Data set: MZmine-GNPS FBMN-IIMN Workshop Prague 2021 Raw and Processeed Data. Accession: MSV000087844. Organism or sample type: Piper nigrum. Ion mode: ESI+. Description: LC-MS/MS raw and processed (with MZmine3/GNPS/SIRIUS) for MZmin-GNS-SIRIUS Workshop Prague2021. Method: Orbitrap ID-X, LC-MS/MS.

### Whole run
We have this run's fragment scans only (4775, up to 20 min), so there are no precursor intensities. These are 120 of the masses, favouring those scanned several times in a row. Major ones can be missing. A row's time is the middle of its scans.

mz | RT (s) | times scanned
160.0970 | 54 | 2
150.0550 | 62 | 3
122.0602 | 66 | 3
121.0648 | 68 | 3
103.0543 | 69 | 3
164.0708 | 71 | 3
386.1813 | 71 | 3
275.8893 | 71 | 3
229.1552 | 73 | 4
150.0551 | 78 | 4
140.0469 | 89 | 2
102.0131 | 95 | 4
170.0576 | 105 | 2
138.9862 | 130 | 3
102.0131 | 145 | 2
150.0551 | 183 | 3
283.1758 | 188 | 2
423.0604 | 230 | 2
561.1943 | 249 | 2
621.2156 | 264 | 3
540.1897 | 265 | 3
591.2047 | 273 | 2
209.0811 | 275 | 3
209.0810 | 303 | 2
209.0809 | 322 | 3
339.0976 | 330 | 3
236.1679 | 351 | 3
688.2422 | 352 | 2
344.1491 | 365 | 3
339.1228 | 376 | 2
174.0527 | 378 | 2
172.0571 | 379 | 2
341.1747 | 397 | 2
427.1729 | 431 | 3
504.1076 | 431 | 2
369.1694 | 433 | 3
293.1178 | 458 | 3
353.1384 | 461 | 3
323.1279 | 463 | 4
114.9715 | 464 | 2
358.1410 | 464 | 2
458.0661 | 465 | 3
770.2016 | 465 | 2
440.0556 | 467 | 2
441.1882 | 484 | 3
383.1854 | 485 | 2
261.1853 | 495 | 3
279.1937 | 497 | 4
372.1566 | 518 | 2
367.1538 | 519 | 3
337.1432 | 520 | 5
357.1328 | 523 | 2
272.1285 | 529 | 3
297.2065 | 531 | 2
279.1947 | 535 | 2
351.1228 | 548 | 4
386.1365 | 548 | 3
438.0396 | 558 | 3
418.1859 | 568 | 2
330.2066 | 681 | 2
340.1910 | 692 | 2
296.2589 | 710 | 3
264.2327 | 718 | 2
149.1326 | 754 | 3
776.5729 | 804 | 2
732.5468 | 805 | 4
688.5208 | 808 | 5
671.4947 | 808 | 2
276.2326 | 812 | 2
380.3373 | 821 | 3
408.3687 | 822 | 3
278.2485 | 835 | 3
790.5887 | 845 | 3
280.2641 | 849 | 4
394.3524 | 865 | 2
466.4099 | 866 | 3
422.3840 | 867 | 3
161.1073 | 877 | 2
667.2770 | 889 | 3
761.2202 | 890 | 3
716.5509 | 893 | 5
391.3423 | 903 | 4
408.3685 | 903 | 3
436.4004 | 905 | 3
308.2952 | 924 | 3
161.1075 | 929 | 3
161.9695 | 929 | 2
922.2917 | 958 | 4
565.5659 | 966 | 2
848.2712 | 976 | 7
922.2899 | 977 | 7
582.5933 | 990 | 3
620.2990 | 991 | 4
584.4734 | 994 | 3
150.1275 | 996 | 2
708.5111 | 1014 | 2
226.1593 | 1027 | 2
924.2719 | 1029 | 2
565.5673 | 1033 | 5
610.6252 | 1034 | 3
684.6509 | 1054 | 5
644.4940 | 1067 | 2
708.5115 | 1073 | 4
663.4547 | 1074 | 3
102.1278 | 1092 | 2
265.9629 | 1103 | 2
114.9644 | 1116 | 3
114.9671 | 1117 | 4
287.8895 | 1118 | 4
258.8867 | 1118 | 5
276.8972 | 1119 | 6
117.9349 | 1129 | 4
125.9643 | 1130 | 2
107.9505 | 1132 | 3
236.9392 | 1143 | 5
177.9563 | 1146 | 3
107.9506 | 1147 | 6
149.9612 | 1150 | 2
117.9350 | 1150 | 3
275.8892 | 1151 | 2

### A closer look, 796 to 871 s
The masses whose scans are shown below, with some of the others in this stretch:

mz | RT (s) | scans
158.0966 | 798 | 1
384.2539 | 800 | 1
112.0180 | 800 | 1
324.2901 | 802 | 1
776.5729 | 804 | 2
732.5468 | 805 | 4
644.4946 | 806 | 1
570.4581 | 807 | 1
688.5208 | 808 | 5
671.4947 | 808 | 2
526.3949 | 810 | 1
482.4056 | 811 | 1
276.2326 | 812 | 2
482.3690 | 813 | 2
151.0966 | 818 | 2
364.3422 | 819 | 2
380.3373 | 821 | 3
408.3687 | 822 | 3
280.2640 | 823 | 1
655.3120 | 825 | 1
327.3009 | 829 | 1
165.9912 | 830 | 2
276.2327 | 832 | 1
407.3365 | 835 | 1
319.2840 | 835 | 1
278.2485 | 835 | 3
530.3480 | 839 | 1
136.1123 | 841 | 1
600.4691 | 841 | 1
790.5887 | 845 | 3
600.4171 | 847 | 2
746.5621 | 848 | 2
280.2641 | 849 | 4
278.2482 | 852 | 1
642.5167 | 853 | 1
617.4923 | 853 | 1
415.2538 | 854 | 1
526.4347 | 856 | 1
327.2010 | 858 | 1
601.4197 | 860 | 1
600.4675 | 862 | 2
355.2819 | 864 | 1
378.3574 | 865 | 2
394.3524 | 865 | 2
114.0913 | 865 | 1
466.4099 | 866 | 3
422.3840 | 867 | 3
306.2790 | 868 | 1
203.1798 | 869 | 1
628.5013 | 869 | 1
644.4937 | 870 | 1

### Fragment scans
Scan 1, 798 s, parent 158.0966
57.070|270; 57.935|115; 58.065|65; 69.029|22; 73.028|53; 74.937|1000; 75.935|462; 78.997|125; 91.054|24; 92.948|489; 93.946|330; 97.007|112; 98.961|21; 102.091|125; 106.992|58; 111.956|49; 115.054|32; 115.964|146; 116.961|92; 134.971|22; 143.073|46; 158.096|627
Ion formula probably C11H12N+. Possibly formed in the source. Much of the strong signal is not assigned to this ion.

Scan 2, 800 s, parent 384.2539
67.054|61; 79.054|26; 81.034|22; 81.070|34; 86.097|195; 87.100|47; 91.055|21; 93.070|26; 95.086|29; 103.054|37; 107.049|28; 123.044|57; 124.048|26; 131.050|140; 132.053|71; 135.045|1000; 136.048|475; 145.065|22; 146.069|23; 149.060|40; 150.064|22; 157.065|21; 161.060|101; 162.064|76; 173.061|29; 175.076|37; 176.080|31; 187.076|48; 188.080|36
[M+H]+ of C24H33NO3; a weak lead is guineensine, CC(C)CNC(=O)C=CC=CCCCCCCC=Cc1ccc2c(c1)OCO2 or something close to it. This scan alone may not settle the call.
Peak formulas, by exact mass: 135.045 C8H7O2+; 131.050 C9H7O+; 123.044 C7H7O2+; 86.097 C5H12N+; 67.054 C5H7+

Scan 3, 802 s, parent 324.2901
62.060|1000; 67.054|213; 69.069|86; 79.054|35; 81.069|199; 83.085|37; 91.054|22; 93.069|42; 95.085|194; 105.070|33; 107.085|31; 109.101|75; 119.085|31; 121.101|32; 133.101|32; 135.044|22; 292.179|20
Lipid NAE 18:2 (C20H37NO2, [M+H]+); chains and positions are not fixed.
Peak formulas, by exact mass: 109.101 C8H13+; 95.085 C7H11+; 93.069 C7H9+; 81.069 C6H9+; 69.069 C5H9+; 67.054 C5H7+; 62.060 C2H8NO+

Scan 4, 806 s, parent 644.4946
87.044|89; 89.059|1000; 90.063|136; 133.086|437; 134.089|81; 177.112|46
Ion C32H70NO11+, likely [M+NH4]+ of C32H66O11; structure open.
Peak formulas, by exact mass: 177.112 C8H17O4+; 133.086 C6H13O3+; 89.059 C4H9O2+; 87.044 C4H7O2+
Structure candidates for C32H66O11 [M+NH4]+, most likely first: CCCCCCCCCCCCOCCOCCOCCOCCOCCOCCOCCOCCOCCOCCO: 0.20; CC(C)CC(C)CC(CC(C)C)OCCOCCOCCOCCOCCOCCOCCOCCOCCOCCO: 0.06; CCCCCCCCCCC(C)OCCOCCOCCOCCOCCOCCOCCOCCOCCOCCO (in silico): 0.04; something else: 0.70

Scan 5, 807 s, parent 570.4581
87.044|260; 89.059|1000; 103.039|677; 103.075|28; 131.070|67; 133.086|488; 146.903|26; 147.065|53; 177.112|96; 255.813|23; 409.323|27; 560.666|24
Ion C29H64NO9+, likely [M+NH4]+ of C29H60O9; structure open.
Peak formulas, by exact mass: 177.112 C8H17O4+; 147.065 C6H11O4+; 133.086 C6H13O3+; 131.070 C6H11O3+; 103.039 C4H7O3+; 89.059 C4H9O2+; 87.044 C4H7O2+
Structure candidates for C29H60O9 [M+NH4]+, most likely first: CCCCCCCCCCCC(C)OCCOCCOCCOCCOCCOCCOCCOCCO: 0.26; CCCCCCCCCCCCCOCCOCCOCCOCCOCCOCCOCCOCCO: 0.14; CCCCCCCCCCC(CC)OCCOCCOCCOCCOCCOCCOCCOCCO (in silico): 0.04; CCCCCCC(CCCCCC)OCCOCCOCCOCCOCCOCCOCCOCCO (in silico): 0.03; something else: 0.53

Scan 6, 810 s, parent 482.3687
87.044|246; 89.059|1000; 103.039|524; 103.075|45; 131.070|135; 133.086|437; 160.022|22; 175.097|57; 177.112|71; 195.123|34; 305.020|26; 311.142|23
Ion C24H52NO8+, likely [M+NH4]+ of C24H48O8; structure open.
Peak formulas, by exact mass: 177.112 C8H17O4+; 175.097 C8H15O4+; 133.086 C6H13O3+; 131.070 C6H11O3+; 103.075 C5H11O2+; 103.039 C4H7O3+; 89.059 C4H9O2+; 87.044 C4H7O2+

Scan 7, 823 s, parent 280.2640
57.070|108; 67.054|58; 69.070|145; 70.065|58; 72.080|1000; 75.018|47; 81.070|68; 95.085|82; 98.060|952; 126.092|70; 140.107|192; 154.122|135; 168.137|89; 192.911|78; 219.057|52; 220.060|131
Composition C18H34NO+; not identified further.
Peak formulas, by exact mass: 168.137 C10H18NO+; 154.122 C9H16NO+; 140.107 C8H14NO+; 126.092 C7H12NO+; 98.060 C5H8NO+; 95.085 C7H11+; 81.070 C6H9+; 72.080 C4H10N+; 70.065 C4H8N+; 69.070 C5H9+; 67.054 C5H7+; 57.070 C4H9+

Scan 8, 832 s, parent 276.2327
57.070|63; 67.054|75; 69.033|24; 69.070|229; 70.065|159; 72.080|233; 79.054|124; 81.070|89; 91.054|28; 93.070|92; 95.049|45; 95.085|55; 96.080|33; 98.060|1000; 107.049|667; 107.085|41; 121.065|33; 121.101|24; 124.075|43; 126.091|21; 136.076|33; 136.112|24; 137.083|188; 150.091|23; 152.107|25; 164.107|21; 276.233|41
Composition C18H30NO+; not identified further.
Peak formulas, by exact mass: 276.233 precursor; 137.083 C8H11NO+•; 124.075 C7H10NO+; 107.085 C8H11+; 107.049 C7H7O+; 98.060 C5H8NO+; 95.085 C7H11+; 95.049 C6H7O+; 93.070 C7H9+; 81.070 C6H9+; 79.054 C6H7+; 72.080 C4H10N+; 70.065 C4H8N+; 69.070 C5H9+; 67.054 C5H7+; 57.070 C4H9+

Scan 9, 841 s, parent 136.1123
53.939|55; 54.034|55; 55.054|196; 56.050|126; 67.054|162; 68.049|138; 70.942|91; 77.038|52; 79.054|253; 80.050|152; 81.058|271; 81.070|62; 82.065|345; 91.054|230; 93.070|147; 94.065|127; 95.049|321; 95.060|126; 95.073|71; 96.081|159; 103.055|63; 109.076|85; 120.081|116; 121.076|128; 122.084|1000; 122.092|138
Ion formula probably C9H14N+.
Peak formulas, by exact mass: 120.081 C8H10N+ (CH4 lost); 96.081 C6H10N+ (C3H4 lost); 94.065 C6H8N+ (C3H6 lost); 93.070 C7H9+ (C2H5N lost); 91.054 C7H7+ (C2H7N lost); 82.065 C5H8N+ (C4H6 lost); 81.070 C6H9+ (C3H5N lost); 80.050 C5H6N+ (C4H8 lost); 79.054 C6H7+ (C3H7N lost); 77.038 C6H5+ (C3H9N lost); 68.049 C4H6N+ (C5H8 lost); 67.054 C5H7+ (C4H7N lost); 56.050 C3H6N+ (C6H8 lost); 55.054 C4H7+ (C5H7N lost); 54.034 C3H4N+ (C6H10 lost)

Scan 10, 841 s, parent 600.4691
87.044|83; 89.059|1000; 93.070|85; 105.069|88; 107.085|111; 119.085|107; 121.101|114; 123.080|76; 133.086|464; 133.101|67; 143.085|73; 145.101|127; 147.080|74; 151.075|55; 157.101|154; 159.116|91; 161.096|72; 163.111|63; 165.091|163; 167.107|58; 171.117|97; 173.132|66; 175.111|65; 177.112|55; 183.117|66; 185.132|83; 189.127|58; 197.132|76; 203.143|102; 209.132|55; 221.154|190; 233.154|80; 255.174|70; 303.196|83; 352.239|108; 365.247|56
Likely Polidocanol, CCCCCCCCCCCCOCCOCCOCCOCCOCCOCCOCCOCCOCCO or a close isomer (C30H62O10, [M+NH4]+).
Peak formulas, by exact mass: 303.196 C19H27O3+; 255.174 C18H23O+; 233.154 C15H21O2+; 221.154 C14H21O2+; 209.132 C16H17+; 203.143 C14H19O+; 197.132 C15H17+; 189.127 C13H17O+; 185.132 C14H17+; 183.117 C14H15+; 177.112 C8H17O4+; 175.111 C12H15O+; 173.132 C13H17+; 171.117 C13H15+; 167.107 C10H15O2+; 165.091 C10H13O2+; 163.111 C11H15O+; 161.096 C11H13O+; 159.116 C12H15+; 157.101 C12H13+; 151.075 C9H11O2+; 147.080 C10H11O+; 145.101 C11H13+; 143.085 C11H11+; 133.101 C10H13+; 133.086 C6H13O3+; 123.080 C8H11O+; 121.101 C9H13+; 119.085 C9H11+; 107.085 C8H11+; 105.069 C8H9+; 93.070 C7H9+; 89.059 C4H9O2+; 87.044 C4H7O2+
Structure candidates for C30H62O10 [M+NH4]+, most likely first: Polidocanol, CCCCCCCCCCCCOCCOCCOCCOCCOCCOCCOCCOCCOCCO: 0.28; something else: 0.72

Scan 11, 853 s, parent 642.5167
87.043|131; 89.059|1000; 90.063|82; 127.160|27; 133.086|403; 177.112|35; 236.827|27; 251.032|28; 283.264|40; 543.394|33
Ion C33H72NO10+, likely [M+NH4]+ of C33H68O10; structure open.
Peak formulas, by exact mass: 133.086 C6H13O3+; 89.059 C4H9O2+; 87.043 C4H7O2+
Structure candidates for C33H68O10 [M+NH4]+, most likely first: CCCCCCCCCCCCCCCOCCOCCOCCOCCOCCOCCOCCOCCOCCO: 0.46; CCCCCCCCCCCCCC(C)OCCOCCOCCOCCOCCOCCOCCOCCOCCO (in silico): 0.03; something else: 0.51

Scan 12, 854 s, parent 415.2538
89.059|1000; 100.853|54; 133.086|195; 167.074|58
[M+H]+ of C18H38O10, probably Nonaethylene glycol, OCCOCCOCCOCCOCCOCCOCCOCCOCCO.
Peak formulas, by exact mass: 133.086 C6H13O3+ (*CCOCCOCCO); 89.059 C4H9O2+ (*CCOCCO)
Structure candidates for C18H38O10 [M+H]+, most likely first: Nonaethylene glycol, OCCOCCOCCOCCOCCOCCOCCOCCOCCO: 0.80; OCCOCCOCCOCC(COCCO)COCCOCCOCCO: 0.06; something else: 0.14

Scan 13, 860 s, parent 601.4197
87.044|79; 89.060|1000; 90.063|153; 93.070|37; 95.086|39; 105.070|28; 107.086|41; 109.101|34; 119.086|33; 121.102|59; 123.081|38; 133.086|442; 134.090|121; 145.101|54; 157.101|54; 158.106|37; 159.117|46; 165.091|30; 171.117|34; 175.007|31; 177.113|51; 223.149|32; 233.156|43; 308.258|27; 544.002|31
Small ions: 157.101 C12H13+, 145.101 C11H13+, 89.060 C4H9O2+. Often a marker: 89.060 (polyethylene glycol unit); isomers are possible.

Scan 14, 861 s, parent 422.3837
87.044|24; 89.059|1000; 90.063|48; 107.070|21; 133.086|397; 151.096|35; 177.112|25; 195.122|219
Ion C23H52NO5+, likely [M+NH4]+ of C23H48O5; structure open.
Peak formulas, by exact mass: 195.122 C8H19O5+
Structure candidates for C23H48O5 [M+NH4]+, most likely first: 2-[2-[2-(2-pentadecoxyethoxy)ethoxy]ethoxy]ethanol, CCCCCCCCCCCCCCCOCCOCCOCCOCCO: 0.52; something else: 0.48

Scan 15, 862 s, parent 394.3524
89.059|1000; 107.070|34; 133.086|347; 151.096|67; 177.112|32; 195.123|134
Ion C21H48NO5+, likely [M+NH4]+ of C21H44O5; structure open. Class: Organooxygen compounds.
Peak formulas, by exact mass: 195.123 C8H19O5+; 151.096 C6H15O4+
Structure candidates for C21H44O5 [M+NH4]+, most likely first: 2-[2-[2-(2-tridecoxyethoxy)ethoxy]ethoxy]ethanol, CCCCCCCCCCCCCOCCOCCOCCOCCO: 0.13; 2-[2-[2-(2-tridecan-7-yloxyethoxy)ethoxy]ethoxy]ethanol, CCCCCCC(CCCCCC)OCCOCCOCCOCCO: 0.06; CCCCCCCCCCCC(C)OCCOCCOCCOCCO (in silico): 0.04; something else: 0.77

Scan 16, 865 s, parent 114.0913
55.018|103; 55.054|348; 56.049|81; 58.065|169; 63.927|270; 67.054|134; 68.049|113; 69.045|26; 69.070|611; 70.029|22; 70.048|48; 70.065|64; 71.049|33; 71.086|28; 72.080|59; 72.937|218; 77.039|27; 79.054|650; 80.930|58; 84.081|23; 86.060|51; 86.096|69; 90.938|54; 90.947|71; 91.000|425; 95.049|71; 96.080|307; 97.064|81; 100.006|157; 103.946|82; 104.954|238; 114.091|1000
Ion C6H12NO+, likely [M+H]+ of C6H11NO; structure open.
Peak formulas, by exact mass: 114.091 precursor; 97.064 C6H9O+ (NH3 lost); 96.080 C6H10N+ (H2O lost); 86.096 C5H12N+ (CO lost); 86.060 C4H8NO+ (C2H4 lost); 79.054 C6H7+ (H2O + NH3 lost); 72.080 C4H10N+ (C2H2O lost); 71.086 C5H11+ (HNCO lost); 71.049 C4H7O+ (C2H5N lost); 70.065 C4H8N+ (C2H4O lost); 69.070 C5H9+ (CH3NO lost); 68.049 C4H6N+ (C2H6O lost); 67.054 C5H7+ (CH5NO lost); 58.065 C3H8N+ (C3H4O lost); 56.049 C3H6N+ (C3H6O lost); 55.054 C4H7+ (C2H5NO lost); 55.018 C3H3O+ (C3H9N lost)
Structure candidates, most likely first: Caprolactam, OC1=NCCCCC1 as [M+H]+: 0.12; Aminocaproic acid, NCCCCCC(=O)O as [M+H-H2O]+: 0.04; Leucine, CC(C)CC(N)C(=O)O as [M+H-H2O]+: 0.04; 3-iminohexan-2-one, CCCC(=N)C(C)=O as [M+H]+: 0.03; something else: 0.77

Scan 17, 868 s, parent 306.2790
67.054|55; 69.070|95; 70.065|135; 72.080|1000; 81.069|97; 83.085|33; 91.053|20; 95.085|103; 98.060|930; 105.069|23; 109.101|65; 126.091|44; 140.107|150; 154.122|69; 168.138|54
A weak lead: FA 16:2 amide of pyrrolidine, C20H35NO, [M+H]+.
Peak formulas, by exact mass: 168.138 C10H18NO+; 154.122 C9H16NO+; 140.107 C8H14NO+; 126.091 C7H12NO+; 109.101 C8H13+; 98.060 C5H8NO+; 95.085 C7H11+; 81.069 C6H9+; 72.080 C4H10N+; 70.065 C4H8N+; 69.070 C5H9+; 67.054 C5H7+

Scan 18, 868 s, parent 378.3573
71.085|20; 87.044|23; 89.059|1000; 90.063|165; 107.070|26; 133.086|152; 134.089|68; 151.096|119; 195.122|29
Ion C21H48NO4+, likely [M+NH4]+ of C21H44O4; structure open. Class: Organooxygen compounds.
Peak formulas, by exact mass: 151.096 C6H15O4+
Structure candidates for C21H44O4 [M+NH4]+, most likely first: 2-[2-(2-pentadecoxyethoxy)ethoxy]ethanol, CCCCCCCCCCCCCCCOCCOCCOCCO: 0.48; something else: 0.52

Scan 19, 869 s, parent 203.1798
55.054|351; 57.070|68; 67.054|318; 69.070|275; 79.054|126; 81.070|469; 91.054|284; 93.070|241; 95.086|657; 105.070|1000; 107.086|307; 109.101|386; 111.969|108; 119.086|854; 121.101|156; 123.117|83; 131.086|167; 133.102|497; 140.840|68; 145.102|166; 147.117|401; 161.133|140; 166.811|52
Composition C15H23+; not identified further.
Peak formulas, by exact mass: 161.133 C12H17+ (C3H6 lost); 147.117 C11H15+ (C4H8 lost); 145.102 C11H13+ (C4H10 lost); 133.102 C10H13+ (C5H10 lost); 131.086 C10H11+ (C5H12 lost); 123.117 C9H15+ (C6H8 lost); 121.101 C9H13+ (C6H10 lost); 119.086 C9H11+ (C6H12 lost); 109.101 C8H13+ (C7H10 lost); 107.086 C8H11+ (C7H12 lost); 105.070 C8H9+ (C7H14 lost); 95.086 C7H11+; 93.070 C7H9+; 91.054 C7H7+; 81.070 C6H9+; 79.054 C6H7+; 69.070 C5H9+; 67.054 C5H7+; 57.070 C4H9+; 55.054 C4H7+

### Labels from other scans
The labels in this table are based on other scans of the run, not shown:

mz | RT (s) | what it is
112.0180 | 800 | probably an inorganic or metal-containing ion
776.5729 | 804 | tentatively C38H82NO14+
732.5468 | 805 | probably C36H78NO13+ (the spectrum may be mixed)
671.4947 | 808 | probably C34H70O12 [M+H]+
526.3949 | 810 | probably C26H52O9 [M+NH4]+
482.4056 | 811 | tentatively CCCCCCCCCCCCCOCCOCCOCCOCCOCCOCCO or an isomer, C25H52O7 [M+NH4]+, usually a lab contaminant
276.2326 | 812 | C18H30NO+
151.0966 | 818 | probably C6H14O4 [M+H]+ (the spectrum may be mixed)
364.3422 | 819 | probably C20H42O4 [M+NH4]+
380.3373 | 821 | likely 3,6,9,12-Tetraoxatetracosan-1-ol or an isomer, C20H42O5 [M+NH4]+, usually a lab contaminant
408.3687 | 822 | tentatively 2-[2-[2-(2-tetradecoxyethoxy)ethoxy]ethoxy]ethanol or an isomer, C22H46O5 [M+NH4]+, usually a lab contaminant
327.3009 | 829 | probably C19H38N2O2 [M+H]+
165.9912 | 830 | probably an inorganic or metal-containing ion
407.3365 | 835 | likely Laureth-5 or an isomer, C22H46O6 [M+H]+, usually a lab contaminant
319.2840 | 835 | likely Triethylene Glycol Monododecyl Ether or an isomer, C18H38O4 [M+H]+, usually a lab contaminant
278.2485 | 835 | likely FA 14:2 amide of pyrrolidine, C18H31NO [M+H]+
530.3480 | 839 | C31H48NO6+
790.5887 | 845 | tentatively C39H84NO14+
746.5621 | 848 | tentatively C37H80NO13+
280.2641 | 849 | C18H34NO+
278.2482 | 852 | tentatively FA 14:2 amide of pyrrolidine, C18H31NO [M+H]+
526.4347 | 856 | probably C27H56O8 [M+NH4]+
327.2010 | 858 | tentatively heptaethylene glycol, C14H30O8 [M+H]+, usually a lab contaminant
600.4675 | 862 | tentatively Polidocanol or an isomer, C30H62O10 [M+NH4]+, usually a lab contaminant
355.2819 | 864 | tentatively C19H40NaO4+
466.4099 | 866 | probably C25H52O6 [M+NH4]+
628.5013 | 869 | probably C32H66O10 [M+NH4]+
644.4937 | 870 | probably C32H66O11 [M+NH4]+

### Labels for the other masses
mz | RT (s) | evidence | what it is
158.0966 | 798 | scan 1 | tentatively C11H12N+ (the spectrum may be mixed)
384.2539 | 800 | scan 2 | tentatively guineensine or an isomer, C24H33NO3 [M+H]+
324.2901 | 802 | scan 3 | NAE 18:2, C20H37NO2 [M+H]+
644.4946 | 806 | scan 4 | probably C32H66O11 [M+NH4]+
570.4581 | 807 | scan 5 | probably C29H60O9 [M+NH4]+
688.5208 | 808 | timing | probably [M+NH4]+ of the molecule that gives 671.4947 (C34H70O12)
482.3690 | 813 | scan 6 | probably C24H48O8 [M+NH4]+
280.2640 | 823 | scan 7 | C18H34NO+
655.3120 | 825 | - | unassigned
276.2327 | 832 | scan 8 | C18H30NO+
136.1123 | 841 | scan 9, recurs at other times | tentatively C9H14N+ (perhaps background, or a peak's tail)
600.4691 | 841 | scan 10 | likely Polidocanol or an isomer, C30H62O10 [M+NH4]+, usually a lab contaminant
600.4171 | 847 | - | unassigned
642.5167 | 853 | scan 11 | probably C33H68O10 [M+NH4]+
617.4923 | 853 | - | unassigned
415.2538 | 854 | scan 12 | likely Nonaethylene glycol, C18H38O10 [M+H]+, usually a lab contaminant
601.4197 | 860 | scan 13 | unassigned
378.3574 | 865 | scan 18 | probably C21H44O4 [M+NH4]+
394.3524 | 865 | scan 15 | probably C21H44O5 [M+NH4]+
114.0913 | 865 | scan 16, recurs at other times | probably C6H11NO [M+H]+ (perhaps background, or a peak's tail)
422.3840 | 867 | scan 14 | probably C23H48O5 [M+NH4]+
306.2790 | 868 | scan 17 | tentatively FA 16:2 amide of pyrrolidine, C20H35NO [M+H]+
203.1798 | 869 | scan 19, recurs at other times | C15H23+ (perhaps background, or a peak's tail)

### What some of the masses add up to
- At 808 s, 2 masses probably come from one molecule, C34H70O12: 671.4947 [M+H]+ and 688.5208 [M+NH4]+.